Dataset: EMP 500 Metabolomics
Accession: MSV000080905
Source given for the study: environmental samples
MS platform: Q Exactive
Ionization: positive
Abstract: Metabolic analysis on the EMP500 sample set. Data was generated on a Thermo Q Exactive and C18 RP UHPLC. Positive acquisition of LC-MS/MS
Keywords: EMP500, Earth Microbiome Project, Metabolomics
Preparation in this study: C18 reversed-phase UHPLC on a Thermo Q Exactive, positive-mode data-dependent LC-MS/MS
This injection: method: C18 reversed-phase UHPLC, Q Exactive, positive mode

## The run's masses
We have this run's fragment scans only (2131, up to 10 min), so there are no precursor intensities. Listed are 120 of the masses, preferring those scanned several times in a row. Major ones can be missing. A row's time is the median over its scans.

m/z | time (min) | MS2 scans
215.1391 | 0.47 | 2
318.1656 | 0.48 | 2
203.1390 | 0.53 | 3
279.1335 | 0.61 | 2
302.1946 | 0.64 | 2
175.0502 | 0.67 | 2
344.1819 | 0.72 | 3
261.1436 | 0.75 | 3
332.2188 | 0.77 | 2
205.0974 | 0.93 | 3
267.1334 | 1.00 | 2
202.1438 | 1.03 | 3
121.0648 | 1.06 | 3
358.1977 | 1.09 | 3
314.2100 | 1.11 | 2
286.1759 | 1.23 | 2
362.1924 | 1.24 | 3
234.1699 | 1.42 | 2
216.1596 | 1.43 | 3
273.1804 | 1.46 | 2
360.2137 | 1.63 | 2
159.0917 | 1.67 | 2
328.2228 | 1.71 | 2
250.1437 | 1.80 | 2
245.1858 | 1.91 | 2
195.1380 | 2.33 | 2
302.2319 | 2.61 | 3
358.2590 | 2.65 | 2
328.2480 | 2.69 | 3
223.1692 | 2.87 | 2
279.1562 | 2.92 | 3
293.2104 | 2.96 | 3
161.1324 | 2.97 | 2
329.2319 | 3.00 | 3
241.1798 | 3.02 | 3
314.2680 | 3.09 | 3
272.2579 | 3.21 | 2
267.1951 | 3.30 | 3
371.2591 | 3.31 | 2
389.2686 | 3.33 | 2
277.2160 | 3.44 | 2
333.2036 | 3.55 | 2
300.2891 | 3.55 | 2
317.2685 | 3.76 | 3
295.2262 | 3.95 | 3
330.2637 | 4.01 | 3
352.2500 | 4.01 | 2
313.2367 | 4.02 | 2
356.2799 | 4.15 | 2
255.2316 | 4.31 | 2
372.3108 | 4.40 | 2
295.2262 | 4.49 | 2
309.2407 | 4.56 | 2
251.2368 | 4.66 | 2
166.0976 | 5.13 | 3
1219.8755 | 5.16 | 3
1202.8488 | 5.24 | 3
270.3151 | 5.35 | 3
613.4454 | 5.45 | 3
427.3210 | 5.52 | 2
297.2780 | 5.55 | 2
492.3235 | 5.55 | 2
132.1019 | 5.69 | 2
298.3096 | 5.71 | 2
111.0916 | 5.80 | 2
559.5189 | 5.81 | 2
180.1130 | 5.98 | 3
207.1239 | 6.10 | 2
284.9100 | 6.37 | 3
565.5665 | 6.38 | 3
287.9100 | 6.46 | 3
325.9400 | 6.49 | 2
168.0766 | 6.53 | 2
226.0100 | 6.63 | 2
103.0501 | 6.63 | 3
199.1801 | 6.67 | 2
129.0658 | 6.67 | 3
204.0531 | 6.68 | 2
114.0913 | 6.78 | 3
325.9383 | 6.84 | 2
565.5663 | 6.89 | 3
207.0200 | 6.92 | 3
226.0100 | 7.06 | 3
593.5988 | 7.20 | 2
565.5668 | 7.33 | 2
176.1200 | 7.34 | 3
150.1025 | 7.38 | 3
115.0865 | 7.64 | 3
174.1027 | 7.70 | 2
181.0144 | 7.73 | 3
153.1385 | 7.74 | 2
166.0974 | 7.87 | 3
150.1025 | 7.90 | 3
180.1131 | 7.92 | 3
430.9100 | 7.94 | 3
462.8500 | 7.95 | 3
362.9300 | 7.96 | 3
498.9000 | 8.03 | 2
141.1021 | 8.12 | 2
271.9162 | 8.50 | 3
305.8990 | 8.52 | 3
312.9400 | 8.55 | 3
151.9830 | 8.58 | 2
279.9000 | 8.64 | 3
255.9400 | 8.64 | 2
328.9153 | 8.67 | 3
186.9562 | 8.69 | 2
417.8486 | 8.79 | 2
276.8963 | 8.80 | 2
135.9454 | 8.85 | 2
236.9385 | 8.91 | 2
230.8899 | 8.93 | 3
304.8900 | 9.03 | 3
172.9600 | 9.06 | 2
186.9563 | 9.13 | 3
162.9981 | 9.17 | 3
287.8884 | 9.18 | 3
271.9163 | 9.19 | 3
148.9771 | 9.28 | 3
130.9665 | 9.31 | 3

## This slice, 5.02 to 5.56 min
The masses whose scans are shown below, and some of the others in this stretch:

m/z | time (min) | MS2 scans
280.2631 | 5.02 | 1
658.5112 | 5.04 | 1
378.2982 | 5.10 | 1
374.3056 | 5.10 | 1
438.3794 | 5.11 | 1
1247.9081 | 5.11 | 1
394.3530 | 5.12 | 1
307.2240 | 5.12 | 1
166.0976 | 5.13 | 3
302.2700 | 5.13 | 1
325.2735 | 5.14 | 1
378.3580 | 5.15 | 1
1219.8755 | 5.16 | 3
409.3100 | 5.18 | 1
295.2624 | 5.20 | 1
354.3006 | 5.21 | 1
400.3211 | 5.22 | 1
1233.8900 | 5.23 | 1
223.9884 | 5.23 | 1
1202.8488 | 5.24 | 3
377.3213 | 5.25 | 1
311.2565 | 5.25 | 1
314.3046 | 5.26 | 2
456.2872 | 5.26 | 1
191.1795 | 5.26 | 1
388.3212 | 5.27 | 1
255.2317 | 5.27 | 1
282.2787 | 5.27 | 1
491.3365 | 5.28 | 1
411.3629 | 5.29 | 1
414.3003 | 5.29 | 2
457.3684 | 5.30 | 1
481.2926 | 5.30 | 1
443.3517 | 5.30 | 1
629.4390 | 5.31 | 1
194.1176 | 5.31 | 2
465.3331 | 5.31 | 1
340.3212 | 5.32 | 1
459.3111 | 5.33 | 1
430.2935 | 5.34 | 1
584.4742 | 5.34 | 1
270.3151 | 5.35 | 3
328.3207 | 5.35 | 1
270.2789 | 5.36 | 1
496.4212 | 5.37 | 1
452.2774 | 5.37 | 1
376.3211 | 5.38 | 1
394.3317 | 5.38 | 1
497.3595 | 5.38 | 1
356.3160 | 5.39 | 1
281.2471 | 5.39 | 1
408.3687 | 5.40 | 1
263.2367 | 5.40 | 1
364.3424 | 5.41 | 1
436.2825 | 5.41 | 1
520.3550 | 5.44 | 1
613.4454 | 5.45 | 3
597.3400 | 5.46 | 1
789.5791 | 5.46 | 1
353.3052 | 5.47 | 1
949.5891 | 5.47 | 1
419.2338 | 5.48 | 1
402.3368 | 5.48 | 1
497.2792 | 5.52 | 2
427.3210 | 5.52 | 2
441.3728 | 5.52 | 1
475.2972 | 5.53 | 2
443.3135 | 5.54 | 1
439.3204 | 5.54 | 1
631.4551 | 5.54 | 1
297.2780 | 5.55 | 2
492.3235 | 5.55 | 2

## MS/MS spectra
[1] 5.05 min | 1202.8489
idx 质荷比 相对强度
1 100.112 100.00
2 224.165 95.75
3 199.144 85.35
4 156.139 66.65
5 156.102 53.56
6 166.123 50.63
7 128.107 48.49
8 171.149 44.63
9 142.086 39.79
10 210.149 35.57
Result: Ion formula C62H112N11O12+; adduct and structure open. (p = 1.00). Likely class: Peptidomimetics.
Peak formulas, by exact mass: 224.165 C13H22NO2+; 210.149 C12H20NO2+; 199.144 C10H19N2O2+; 171.149 C9H19N2O+; 166.123 C10H16NO+; 156.139 C9H18NO+; 156.102 C8H14NO2+; 142.086 C7H12NO2+; 128.107 C7H14NO+; 100.112 C6H14N+

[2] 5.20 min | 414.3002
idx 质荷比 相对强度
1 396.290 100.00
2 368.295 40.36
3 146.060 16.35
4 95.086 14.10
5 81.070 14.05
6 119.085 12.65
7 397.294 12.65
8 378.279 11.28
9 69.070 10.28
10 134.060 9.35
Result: Ion formula C26H40NO3+; adduct and structure open. (p = 0.99).
Peak formulas, by exact mass: 396.290 C26H38NO2+ (H2O lost); 378.279 C26H36NO+ (2 H2O lost); 368.295 C25H38NO+ (CH2O2 lost); 146.060 C9H8NO+; 134.060 C8H8NO+; 119.085 C9H11+; 95.086 C7H11+; 81.070 C6H9+; 69.070 C5H9+

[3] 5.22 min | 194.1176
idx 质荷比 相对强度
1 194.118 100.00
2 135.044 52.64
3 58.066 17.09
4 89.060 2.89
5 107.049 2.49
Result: C11H16NO2+; most likely C11H16NO2 as [M]+. No structure assigned. (p = 0.88).
Chance of each structure for C11H16NO2 [M]+: (4-carboxyphenyl)methyl-trimethylazanium, C[N+](C)(C)Cc1ccc(C(=O)O)cc1 (0.57); (3-carboxyphenyl)methyl-trimethylazanium, C[N+](C)(C)Cc1cccc(C(=O)O)c1 (0.06); none of these (0.37)
Peak formulas, by exact mass: 194.118 C11H16NO2+ (precursor); 135.044 C8H7O2+ (C3H9N lost); 107.049 C7H7O+ (C4H9NO lost); 58.066 C3H8N+

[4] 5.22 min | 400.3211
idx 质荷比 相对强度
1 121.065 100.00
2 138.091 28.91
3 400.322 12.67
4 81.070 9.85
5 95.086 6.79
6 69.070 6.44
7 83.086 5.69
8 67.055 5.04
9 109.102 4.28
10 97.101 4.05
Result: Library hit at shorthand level: FA 18:2 amide of tyramine | C26H41NO2 | [M+H]+. Ambiguous: *NCc1cccc(OC)c1 with * = one 18:2 acyl chain fits too. (N-acyl amide).
Peak formulas, by exact mass: 400.322 C26H42NO2+ (precursor); 138.091 C8H12NO+; 121.065 C8H9O+; 109.102 C8H13+; 97.101 C7H13+; 95.086 C7H11+; 83.086 C6H11+; 81.070 C6H9+; 69.070 C5H9+; 67.055 C5H7+

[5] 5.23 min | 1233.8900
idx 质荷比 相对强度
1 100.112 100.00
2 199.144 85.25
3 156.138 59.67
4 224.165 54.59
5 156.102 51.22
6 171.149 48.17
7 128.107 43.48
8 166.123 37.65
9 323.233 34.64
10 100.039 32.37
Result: [M+NH4]+ of C63H113N11O12; a weak lead is Cyclosporin D, CC=CCC(C)C(O)C1C(=O)NC(C(C)C)C(=O)N(C)CC(=O)N(C)C(CC(C)C)C(=O)NC(C(C)C)C(=O)N(C)C(CC(C)C)C(=O)NC(C)C(=O)NC(C)C(=O)N(C)C(CC(C)C)C(=O)N(C)C(CC(C)C)C(=O)N(C)C(C(C)C)C(=O)N1C or something close to it. (p = 0.51). Likely class: Peptidomimetics.
Chance of each structure for C63H113N11O12 [M+NH4]+: Cyclosporin D, CC=CCC(C)C(O)C1C(=O)NC(C(C)C)C(=O)N(C)CC(=O)N(C)C(CC(C)C)C(=O)NC(C(C)C)C(=O)N(C)C(CC(C)C)C(=O)NC(C)C(=O)NC(C)C(=O)N(C)C(CC(C)C)C(=O)N(C)C(CC(C)C)C(=O)N(C)C(C(C)C)C(=O)N1C (0.07); Alisporivir, CC=CCC(C)C(O)C1C(=O)NC(CC)C(=O)N(C)C(C)C(=O)N(CC)C(C(C)C)C(=O)NC(C(C)C)C(=O)N(C)C(CC(C)C)C(=O)NC(C)C(=O)NC(C)C(=O)N(C)C(CC(C)C)C(=O)N(C)C(CC(C)C)C(=O)N(C)C(C(C)C)C(=O)N1C (0.07); CC=CCC(C)C(O)C1C(=O)NC(CC)C(=O)N(C)CC(=O)N(C)C(CC(C)C)C(=O)NC(C(C)C)C(=O)N(C)C(CC(C)C)C(=O)NC(C)C(=O)N(C)C(C)C(=O)N(C)C(CC(C)C)C(=O)N(C)C(CC(C)C)C(=O)N(C)C(C(C)C)C(=O)N1C (0.06); CC=CCC(C)C(O)C1C(=O)NC(CC)C(=O)N(C)CC(=O)N(C)C(CC(C)C)C(=O)NC(C(C)C)C(=O)N(C)C(CC(C)C)C(=O)NC(C)C(=O)NC(C)C(=O)N(C)C(CC(C)C)C(=O)N(C)C(CC(C)C)C(=O)N(C)C(CC(C)C)C(=O)N1C (0.05); CC=CCC(C)C(O)C1C(=O)NC(CC)C(=O)N(C)CC(=O)N(C)C(CC(C)C)C(=O)NC(C(C)C)C(=O)N(C)C(CC(C)C)C(=O)NC(C)C(=O)NC(C)C(=O)N(C)C(CC(C)C)C(=O)CN(C)C(CC(C)C)C(=O)N(C)C(C(C)C)C(=O)N1C (0.04); none of these (0.71)
Peak formulas, by exact mass: 323.233 C18H31N2O3+; 224.165 C13H22NO2+; 199.144 C10H19N2O2+; 171.149 C9H19N2O+; 166.123 C10H16NO+; 156.138 C9H18NO+; 156.102 C8H14NO2+; 128.107 C7H14NO+; 100.112 C6H14N+; 100.039 C4H6NO2+

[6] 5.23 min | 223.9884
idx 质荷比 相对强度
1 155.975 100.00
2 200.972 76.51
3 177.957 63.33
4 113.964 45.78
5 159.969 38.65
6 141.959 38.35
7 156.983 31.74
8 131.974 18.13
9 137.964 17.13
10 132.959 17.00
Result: Likely inorganic or metal-containing ion. (p = 0.80)

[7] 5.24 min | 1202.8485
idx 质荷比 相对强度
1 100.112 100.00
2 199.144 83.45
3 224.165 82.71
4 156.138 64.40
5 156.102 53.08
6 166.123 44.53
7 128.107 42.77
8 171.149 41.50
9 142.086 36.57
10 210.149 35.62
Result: Ion formula C62H112N11O12+; adduct and structure open. (p = 1.00). Likely class: Peptidomimetics.
Peak formulas, by exact mass: 224.165 C13H22NO2+; 210.149 C12H20NO2+; 199.144 C10H19N2O2+; 171.149 C9H19N2O+; 166.123 C10H16NO+; 156.138 C9H18NO+; 156.102 C8H14NO2+; 142.086 C7H12NO2+; 128.107 C7H14NO+; 100.112 C6H14N+

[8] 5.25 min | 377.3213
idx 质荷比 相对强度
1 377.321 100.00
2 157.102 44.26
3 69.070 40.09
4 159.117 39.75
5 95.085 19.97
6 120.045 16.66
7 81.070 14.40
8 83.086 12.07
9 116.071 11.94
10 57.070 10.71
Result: Ion formula C28H41+; adduct and structure open. (p = 0.99).
Chance of each structure for C28H44O2 [M+H-2H2O]+: CC1=C(C=CC2=CCCC3(C)C2CCC3C(C)C=CC(C)C(C)C)CC(O)CC1O (0.06); CC(C)C(C)C=CC(C)C1CCC2C3=C(CCC21C)C1(C)CCC(O)CC1(O)C=C3 (in silico) (0.05); none of these (0.89)
Peak formulas, by exact mass: 377.321 C28H41+ (precursor); 159.117 C12H15+; 157.102 C12H13+; 95.085 C7H11+; 83.086 C6H11+; 81.070 C6H9+; 69.070 C5H9+; 57.070 C4H9+

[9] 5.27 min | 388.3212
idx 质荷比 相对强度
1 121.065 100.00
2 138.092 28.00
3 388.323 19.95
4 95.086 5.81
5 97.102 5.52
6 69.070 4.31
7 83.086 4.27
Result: C25H42NO2+; most likely C25H41NO2 as [M+H]+. No structure assigned. (p = 0.81). Likely class: Phenols.
Peak formulas, by exact mass: 388.323 C25H42NO2+ (precursor); 138.092 C8H12NO+; 121.065 C8H9O+; 97.102 C7H13+; 95.086 C7H11+; 83.086 C6H11+; 69.070 C5H9+

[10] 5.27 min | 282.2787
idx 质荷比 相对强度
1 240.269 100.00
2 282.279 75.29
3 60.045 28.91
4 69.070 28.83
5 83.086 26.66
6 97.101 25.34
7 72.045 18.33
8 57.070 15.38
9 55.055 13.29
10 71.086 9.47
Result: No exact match. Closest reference: N-(10-hydroxy-10-methylundecyl)acetamide, CC(=O)NCCCCCCCCCC(C)(C)O ([M+H-H2O]+ 226.2165), shifted by +56.0626 (+C4H8). That gives C18H36NO+.
Peak formulas, by exact mass: 282.279 C18H36NO+ (precursor); 240.269 C16H34N+ (C2H2O lost); 97.101 C7H13+; 83.086 C6H11+; 72.045 C3H6NO+; 71.086 C5H11+; 69.070 C5H9+; 60.045 C2H6NO+; 57.070 C4H9+; 55.055 C4H7+

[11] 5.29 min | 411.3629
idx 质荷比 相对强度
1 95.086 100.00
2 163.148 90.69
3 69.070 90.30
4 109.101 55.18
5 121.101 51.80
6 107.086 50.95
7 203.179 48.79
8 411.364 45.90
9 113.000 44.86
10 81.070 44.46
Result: Ion formula C29H47O+; adduct and structure open. (p = 1.00). Likely class: Prenol lipids.
Peak formulas, by exact mass: 411.364 C29H47O+ (precursor); 203.179 C15H23+; 163.148 C12H19+; 121.101 C9H13+; 109.101 C8H13+; 107.086 C8H11+; 95.086 C7H11+; 81.070 C6H9+; 69.070 C5H9+

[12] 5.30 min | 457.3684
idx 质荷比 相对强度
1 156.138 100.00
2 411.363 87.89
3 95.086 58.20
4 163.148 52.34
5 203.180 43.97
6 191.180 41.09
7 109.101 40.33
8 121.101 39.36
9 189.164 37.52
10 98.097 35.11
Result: C30H49O3+; most likely C30H48O3 as [M+H]+. No structure assigned. (p = 0.94). Likely class: Prenol lipids.
Peak formulas, by exact mass: 411.363 C29H47O+ (CH2O2 lost); 203.180 C15H23+; 191.180 C14H23+; 189.164 C14H21+; 163.148 C12H19+; 121.101 C9H13+; 109.101 C8H13+; 95.086 C7H11+

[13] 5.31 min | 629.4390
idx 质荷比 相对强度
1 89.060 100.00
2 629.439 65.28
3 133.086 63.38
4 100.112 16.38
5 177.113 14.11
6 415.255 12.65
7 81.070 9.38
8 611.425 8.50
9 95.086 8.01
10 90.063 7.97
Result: Low-mass fragments fit 133.086 C6H13O3+, 100.112 C6H14N+, 95.086 C7H11+, 89.060 C4H9O2+, 81.070 C6H9+. Candidate ion formulas, none certain: C33H61N2O9+, score 0.14.

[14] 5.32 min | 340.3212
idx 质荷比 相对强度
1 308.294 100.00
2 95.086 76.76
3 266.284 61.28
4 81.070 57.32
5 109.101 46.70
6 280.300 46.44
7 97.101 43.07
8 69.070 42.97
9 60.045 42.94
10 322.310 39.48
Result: Ion formula C21H42NO2+; adduct and structure open. (p = 1.00).
Peak formulas, by exact mass: 322.310 C21H40NO+ (H2O lost); 308.294 C20H38NO+ (CH4O lost); 280.300 C19H38N+ (C2H4O2 lost); 266.284 C18H36N+ (C3H6O2 lost); 109.101 C8H13+; 97.101 C7H13+; 95.086 C7H11+; 81.070 C6H9+; 69.070 C5H9+; 60.045 C2H6NO+

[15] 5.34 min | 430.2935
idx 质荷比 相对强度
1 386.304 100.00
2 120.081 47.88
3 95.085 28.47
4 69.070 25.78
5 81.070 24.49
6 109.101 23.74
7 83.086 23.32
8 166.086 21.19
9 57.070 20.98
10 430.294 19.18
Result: Ion formula probably C26H40NO4+. This ion alone may not settle the call. (p = 0.56).
Peak formulas, by exact mass: 430.294 C26H40NO4+ (precursor); 386.304 C25H40NO2+ (CO2 lost); 166.086 C9H12NO2+; 120.081 C8H10N+; 109.101 C8H13+; 95.085 C7H11+; 83.086 C6H11+; 81.070 C6H9+; 69.070 C5H9+; 57.070 C4H9+

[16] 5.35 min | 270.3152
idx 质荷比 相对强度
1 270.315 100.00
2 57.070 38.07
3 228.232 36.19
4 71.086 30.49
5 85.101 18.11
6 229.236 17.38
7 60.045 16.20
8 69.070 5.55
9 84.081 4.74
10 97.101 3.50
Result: Ion formula C18H40N+; adduct and structure open. A better scan would help confirm this. (p = 0.93).
Peak formulas, by exact mass: 270.315 C18H40N+ (precursor); 97.101 C7H13+; 85.101 C6H13+; 71.086 C5H11+; 69.070 C5H9+; 57.070 C4H9+

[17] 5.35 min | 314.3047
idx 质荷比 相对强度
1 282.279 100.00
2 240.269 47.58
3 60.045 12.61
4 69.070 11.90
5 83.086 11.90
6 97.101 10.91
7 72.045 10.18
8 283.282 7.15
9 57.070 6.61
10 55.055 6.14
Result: C19H40NO2+; most likely C19H39NO2 as [M+H]+. No structure assigned. (p = 0.98).
Peak formulas, by exact mass: 282.279 C18H36NO+ (CH4O lost); 240.269 C16H34N+ (C3H6O2 lost); 97.101 C7H13+; 83.086 C6H11+; 72.045 C3H6NO+; 69.070 C5H9+; 60.045 C2H6NO+; 57.070 C4H9+; 55.055 C4H7+

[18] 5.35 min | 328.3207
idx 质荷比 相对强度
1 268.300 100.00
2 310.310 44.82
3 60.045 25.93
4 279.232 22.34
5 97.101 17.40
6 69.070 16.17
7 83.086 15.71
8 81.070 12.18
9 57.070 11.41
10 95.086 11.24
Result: C20H42NO2+; most likely C20H41NO2 as [M+H]+. No structure assigned. (p = 0.95).
Chance of each structure for C20H41NO2 [M+H]+: N-[(2S,3R)-3-hydroxyoctadecan-2-yl]acetamide, CCCCCCCCCCCCCCCC(O)C(C)NC(C)=O (0.49); none of these (0.51)
Peak formulas, by exact mass: 310.310 C20H40NO+ (H2O lost); 268.300 C18H38N+ (C2H4O2 lost); 97.101 C7H13+; 95.086 C7H11+; 83.086 C6H11+; 81.070 C6H9+; 69.070 C5H9+; 60.045 C2H6NO+; 57.070 C4H9+

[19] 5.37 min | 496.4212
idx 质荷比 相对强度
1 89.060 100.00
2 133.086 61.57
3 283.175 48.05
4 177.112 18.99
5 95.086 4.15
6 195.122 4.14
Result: C26H58NO7+; most likely C26H54O7 as [M+NH4]+. No structure assigned. (p = 0.91). Likely class: Organooxygen compounds.
Peak formulas, by exact mass: 283.175 C12H27O7+; 195.122 C8H19O5+; 95.086 C7H11+

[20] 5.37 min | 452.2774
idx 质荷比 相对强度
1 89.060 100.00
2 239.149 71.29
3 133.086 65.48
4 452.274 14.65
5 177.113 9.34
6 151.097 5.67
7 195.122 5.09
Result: Candidate ion formulas, none certain: C21H43NO7P+, score 0.61. The first would be C21H42NO7P as [M+H]+. Under C21H43NO7P+: peaks explained: 177.113 C8H17O4+, 151.097 C6H15O4+, 133.086 C6H13O3+, 89.060 C4H9O2+.

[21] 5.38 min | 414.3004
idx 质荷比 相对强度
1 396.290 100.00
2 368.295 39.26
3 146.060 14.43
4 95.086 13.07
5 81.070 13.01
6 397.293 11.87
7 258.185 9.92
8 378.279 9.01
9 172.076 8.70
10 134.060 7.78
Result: Ion formula C26H40NO3+; adduct and structure open. (p = 0.99).
Peak formulas, by exact mass: 396.290 C26H38NO2+ (H2O lost); 378.279 C26H36NO+ (2 H2O lost); 368.295 C25H38NO+ (CH2O2 lost); 258.185 C17H24NO+; 172.076 C11H10NO+; 146.060 C9H8NO+; 134.060 C8H8NO+; 95.086 C7H11+; 81.070 C6H9+

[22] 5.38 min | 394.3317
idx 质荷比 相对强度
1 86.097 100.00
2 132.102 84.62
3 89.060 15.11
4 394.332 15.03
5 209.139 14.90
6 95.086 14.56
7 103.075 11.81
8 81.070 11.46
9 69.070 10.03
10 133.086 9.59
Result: C24H43NO3, [M+H]+: FA 18:2 amide of leucine or an isomer (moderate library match). (N-acyl amide).
Peak formulas, by exact mass: 394.332 C24H44NO3+ (precursor); 132.102 C6H14NO2+; 95.086 C7H11+; 86.097 C5H12N+; 81.070 C6H9+; 69.070 C5H9+

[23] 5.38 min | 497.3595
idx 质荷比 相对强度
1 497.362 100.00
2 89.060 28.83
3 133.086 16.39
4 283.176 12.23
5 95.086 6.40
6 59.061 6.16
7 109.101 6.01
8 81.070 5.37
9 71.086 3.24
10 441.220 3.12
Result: Ion formula probably C32H49O4+. A better scan would help confirm this. (p = 0.72).
Peak formulas, by exact mass: 497.362 C32H49O4+ (precursor); 109.101 C8H13+; 95.086 C7H11+; 81.070 C6H9+; 71.086 C5H11+

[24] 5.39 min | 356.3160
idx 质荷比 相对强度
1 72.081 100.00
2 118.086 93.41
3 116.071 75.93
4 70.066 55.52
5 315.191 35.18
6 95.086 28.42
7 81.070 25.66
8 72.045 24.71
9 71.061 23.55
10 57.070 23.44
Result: Ion formula C21H42NO3+; adduct and structure open. (p = 1.00). Likely class: Carboxylic acids and derivatives.
Peak formulas, by exact mass: 118.086 C5H12NO2+; 116.071 C5H10NO2+; 95.086 C7H11+; 81.070 C6H9+; 72.081 C4H10N+; 72.045 C3H6NO+; 70.066 C4H8N+; 57.070 C4H9+

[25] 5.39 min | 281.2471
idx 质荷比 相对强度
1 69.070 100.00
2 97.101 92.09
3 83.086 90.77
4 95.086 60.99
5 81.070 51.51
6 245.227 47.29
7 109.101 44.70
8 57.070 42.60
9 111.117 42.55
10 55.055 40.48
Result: Ion formula C18H33O2+; adduct and structure open. (p = 1.00). Likely class: Fatty Acyls.
Peak formulas, by exact mass: 245.227 C18H29+ (2 H2O lost); 111.117 C8H15+; 109.101 C8H13+; 97.101 C7H13+; 95.086 C7H11+; 83.086 C6H11+; 81.070 C6H9+; 69.070 C5H9+; 57.070 C4H9+; 55.055 C4H7+

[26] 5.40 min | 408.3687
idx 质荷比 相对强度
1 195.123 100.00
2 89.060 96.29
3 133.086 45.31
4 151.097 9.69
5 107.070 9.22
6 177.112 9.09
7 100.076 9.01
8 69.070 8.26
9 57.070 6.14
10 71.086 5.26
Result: [M+NH4]+ of C22H46O5; a weak lead is 2-[2-[2-(2-tetradecoxyethoxy)ethoxy]ethoxy]ethanol, CCCCCCCCCCCCCCOCCOCCOCCOCCO or something close to it. (p = 0.62). Likely class: Organooxygen compounds.
Peak formulas, by exact mass: 195.123 C8H19O5+; 151.097 C6H15O4+; 107.070 C4H11O3+; 71.086 C5H11+; 69.070 C5H9+; 57.070 C4H9+

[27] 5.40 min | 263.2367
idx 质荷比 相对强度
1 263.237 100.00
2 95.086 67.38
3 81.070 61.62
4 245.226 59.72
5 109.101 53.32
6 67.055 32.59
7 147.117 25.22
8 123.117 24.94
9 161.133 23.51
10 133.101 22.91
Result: Ion formula C18H31O+; adduct and structure open. (p = 1.00). Likely class: Fatty Acyls. May be an in-source fragment.
Peak formulas, by exact mass: 263.237 C18H31O+ (precursor); 245.226 C18H29+ (H2O lost); 161.133 C12H17+; 147.117 C11H15+; 133.101 C10H13+; 123.117 C9H15+; 109.101 C8H13+; 95.086 C7H11+; 81.070 C6H9+; 67.055 C5H7+

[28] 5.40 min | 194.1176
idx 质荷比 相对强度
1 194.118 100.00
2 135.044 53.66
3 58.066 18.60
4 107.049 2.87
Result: C11H16NO2+; most likely C11H16NO2 as [M]+. No structure assigned. (p = 0.88).
Chance of each structure for C11H16NO2 [M]+: (4-carboxyphenyl)methyl-trimethylazanium, C[N+](C)(C)Cc1ccc(C(=O)O)cc1 (0.57); (3-carboxyphenyl)methyl-trimethylazanium, C[N+](C)(C)Cc1cccc(C(=O)O)c1 (0.06); none of these (0.37)
Peak formulas, by exact mass: 194.118 C11H16NO2+ (precursor); 135.044 C8H7O2+ (C3H9N lost); 107.049 C7H7O+ (C4H9NO lost); 58.066 C3H8N+

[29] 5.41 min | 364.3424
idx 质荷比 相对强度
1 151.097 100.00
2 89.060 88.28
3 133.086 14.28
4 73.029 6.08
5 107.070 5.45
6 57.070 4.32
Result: [M+NH4]+ of C20H42O4; a weak lead is 2-[2-(2-tetradecoxyethoxy)ethoxy]ethanol, CCCCCCCCCCCCCCOCCOCCOCCO or something close to it. (p = 0.60). Likely class: Organooxygen compounds.
Peak formulas, by exact mass: 151.097 C6H15O4+; 107.070 C4H11O3+; 73.029 C3H5O2+; 57.070 C4H9+

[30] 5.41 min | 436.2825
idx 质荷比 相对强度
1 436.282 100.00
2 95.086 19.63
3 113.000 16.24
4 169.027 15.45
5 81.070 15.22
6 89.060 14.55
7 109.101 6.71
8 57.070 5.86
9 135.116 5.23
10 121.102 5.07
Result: Candidate ion formulas, none certain: C21H43NO6P+, score 0.72. The first would be C21H42NO6P as [M+H]+. Under C21H43NO6P+: fragment formulas: 169.027 C4H10O5P+, 135.116 C10H15+, 121.102 C9H13+, 113.000 CH6O4P+, 109.101 C8H13+, 95.086 C7H11+, 81.070 C6H9+, 57.070 C4H9+.

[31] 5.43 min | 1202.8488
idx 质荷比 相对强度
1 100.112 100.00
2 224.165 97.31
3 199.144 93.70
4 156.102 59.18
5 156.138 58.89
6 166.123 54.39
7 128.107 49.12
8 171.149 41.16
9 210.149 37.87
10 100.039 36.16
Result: Ion formula C62H112N11O12+; adduct and structure open. (p = 1.00). Likely class: Peptidomimetics.
Peak formulas, by exact mass: 224.165 C13H22NO2+; 210.149 C12H20NO2+; 199.144 C10H19N2O2+; 171.149 C9H19N2O+; 166.123 C10H16NO+; 156.138 C9H18NO+; 156.102 C8H14NO2+; 128.107 C7H14NO+; 100.112 C6H14N+; 100.039 C4H6NO2+

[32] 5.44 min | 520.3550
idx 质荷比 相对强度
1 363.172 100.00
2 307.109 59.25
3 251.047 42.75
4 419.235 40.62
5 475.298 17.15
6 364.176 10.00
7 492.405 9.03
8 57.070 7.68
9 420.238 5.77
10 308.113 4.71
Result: [M+NH4]+ of C30H47O4P; best candidate, uncertain: bis(2,4-ditert-butylphenyl) ethyl phosphate, CCOP(=O)(Oc1ccc(C(C)(C)C)cc1C(C)(C)C)Oc1ccc(C(C)(C)C)cc1C(C)(C)C. (p = 0.67).
Chance of each structure for C30H47O4P [M+NH4]+: bis(2,4-ditert-butylphenyl) ethyl phosphate, CCOP(=O)(Oc1ccc(C(C)(C)C)cc1C(C)(C)C)Oc1ccc(C(C)(C)C)cc1C(C)(C)C (0.67); none of these (0.33)
Peak formulas, by exact mass: 475.298 C28H44O4P+ (C2H7N lost); 419.235 C24H36O4P+; 363.172 C20H28O4P+; 307.109 C16H20O4P+; 251.047 C12H12O4P+; 57.070 C4H9+

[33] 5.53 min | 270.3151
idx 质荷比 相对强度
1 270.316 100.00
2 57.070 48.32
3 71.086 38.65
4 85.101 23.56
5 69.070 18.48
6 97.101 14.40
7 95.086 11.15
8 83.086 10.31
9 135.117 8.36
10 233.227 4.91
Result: Ion formula C18H40N+; adduct and structure open. (p = 0.97). Likely class: Organonitrogen compounds. A better scan would help confirm this.
Peak formulas, by exact mass: 270.316 C18H40N+ (precursor); 97.101 C7H13+; 85.101 C6H13+; 83.086 C6H11+; 71.086 C5H11+; 69.070 C5H9+; 57.070 C4H9+

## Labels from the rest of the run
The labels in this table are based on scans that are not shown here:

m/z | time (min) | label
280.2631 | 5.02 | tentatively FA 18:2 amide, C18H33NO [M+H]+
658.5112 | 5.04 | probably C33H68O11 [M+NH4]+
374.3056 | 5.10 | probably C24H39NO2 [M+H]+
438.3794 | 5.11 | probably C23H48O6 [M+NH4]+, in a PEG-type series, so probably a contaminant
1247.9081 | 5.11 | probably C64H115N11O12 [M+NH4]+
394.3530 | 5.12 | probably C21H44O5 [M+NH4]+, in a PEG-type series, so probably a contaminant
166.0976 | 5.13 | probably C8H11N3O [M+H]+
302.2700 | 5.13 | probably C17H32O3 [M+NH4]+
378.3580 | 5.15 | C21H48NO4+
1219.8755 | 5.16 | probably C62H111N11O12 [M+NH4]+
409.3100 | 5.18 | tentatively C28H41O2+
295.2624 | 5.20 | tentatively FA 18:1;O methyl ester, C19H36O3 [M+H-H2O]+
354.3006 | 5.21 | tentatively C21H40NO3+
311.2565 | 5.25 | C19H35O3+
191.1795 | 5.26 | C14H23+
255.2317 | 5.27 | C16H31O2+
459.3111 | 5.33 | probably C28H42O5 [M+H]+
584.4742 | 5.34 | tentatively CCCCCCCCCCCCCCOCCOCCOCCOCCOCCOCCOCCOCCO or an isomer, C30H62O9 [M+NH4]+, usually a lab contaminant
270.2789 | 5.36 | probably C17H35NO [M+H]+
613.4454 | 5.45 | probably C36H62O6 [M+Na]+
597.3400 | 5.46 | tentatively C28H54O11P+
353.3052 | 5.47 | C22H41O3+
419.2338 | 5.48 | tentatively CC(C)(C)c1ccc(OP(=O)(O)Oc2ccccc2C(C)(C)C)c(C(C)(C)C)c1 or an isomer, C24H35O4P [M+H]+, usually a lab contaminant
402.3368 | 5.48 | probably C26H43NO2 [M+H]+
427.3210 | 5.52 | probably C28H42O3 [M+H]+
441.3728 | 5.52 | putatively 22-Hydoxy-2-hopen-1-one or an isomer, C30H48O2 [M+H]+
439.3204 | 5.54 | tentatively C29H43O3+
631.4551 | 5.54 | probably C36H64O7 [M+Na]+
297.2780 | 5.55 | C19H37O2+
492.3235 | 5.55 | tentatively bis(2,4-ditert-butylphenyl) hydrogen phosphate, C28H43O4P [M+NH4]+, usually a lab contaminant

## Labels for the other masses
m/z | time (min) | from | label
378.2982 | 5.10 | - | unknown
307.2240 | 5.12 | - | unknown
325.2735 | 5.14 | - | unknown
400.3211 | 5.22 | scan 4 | putatively FA 18:2 amide of tyramine or an isomer, C26H41NO2 [M+H]+
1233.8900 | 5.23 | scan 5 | tentatively Cyclosporin D or an isomer, C63H113N11O12 [M+NH4]+
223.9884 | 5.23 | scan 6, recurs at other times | probably an inorganic or metal-containing ion (perhaps background, or a peak's tail)
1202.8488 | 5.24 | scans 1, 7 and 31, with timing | probably [M+H]+ of the molecule that gives 1219.8755 (C62H111N11O12)
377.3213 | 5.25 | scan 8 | C28H41+
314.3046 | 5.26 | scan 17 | probably C19H39NO2 [M+H]+
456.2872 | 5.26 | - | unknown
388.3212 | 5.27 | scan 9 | probably C25H41NO2 [M+H]+
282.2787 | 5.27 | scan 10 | C18H36NO+
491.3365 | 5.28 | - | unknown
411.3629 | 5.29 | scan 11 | C29H47O+
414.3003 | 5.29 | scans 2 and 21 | C26H40NO3+
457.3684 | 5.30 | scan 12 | probably C30H48O3 [M+H]+
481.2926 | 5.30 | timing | probably [M+Na]+ of the molecule that gives 459.3111 (C28H42O5)
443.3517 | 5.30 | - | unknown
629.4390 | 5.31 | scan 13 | unknown
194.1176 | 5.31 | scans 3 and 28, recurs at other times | probably C11H16NO2 [M]+ (perhaps background, or a peak's tail)
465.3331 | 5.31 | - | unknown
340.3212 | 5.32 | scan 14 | C21H42NO2+
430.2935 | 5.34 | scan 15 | tentatively C26H40NO4+
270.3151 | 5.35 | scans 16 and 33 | probably C18H40N+
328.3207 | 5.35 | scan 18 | probably C20H41NO2 [M+H]+
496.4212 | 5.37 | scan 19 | probably C26H54O7 [M+NH4]+
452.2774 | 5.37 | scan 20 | unknown
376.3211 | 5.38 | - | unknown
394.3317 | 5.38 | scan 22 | tentatively FA 18:2 amide of leucine or an isomer, C24H43NO3 [M+H]+
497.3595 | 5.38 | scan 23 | tentatively C32H49O4+
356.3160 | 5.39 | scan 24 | C21H42NO3+
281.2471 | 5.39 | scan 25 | C18H33O2+
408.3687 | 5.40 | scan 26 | tentatively 2-[2-[2-(2-tetradecoxyethoxy)ethoxy]ethoxy]ethanol or an isomer, C22H46O5 [M+NH4]+, usually a lab contaminant
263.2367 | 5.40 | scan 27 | C18H31O+
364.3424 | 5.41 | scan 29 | tentatively 2-[2-(2-tetradecoxyethoxy)ethoxy]ethanol or an isomer, C20H42O4 [M+NH4]+, usually a lab contaminant
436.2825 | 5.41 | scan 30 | unknown
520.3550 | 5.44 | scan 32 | tentatively bis(2,4-ditert-butylphenyl) ethyl phosphate, C30H47O4P [M+NH4]+, usually a lab contaminant
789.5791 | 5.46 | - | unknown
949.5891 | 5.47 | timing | probably [2M+H]+ of the molecule that gives 492.3235 (C28H43O4P), usually a lab contaminant
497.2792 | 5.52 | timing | probably [M+Na]+ of the molecule that gives 492.3235 (C28H43O4P), usually a lab contaminant
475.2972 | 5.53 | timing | probably [M+H]+ of the molecule that gives 492.3235 (C28H43O4P), usually a lab contaminant
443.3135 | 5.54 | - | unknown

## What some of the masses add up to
- At 5.16 min, 2 masses probably come from one molecule, C62H111N11O12: 1219.8755 [M+NH4]+ and 1202.8488 [M+H]+.
- At 5.33 min, 2 masses probably come from one molecule, C28H42O5: 459.3111 [M+H]+ and 481.2926 [M+Na]+.
- At 5.55 min, 4 masses probably come from one molecule, tentatively bis(2,4-ditert-butylphenyl) hydrogen phosphate (C28H43O4P), usually a lab contaminant: 492.3235 [M+NH4]+, 475.2972 [M+H]+, 497.2792 [M+Na]+ and 949.5891 [2M+H]+.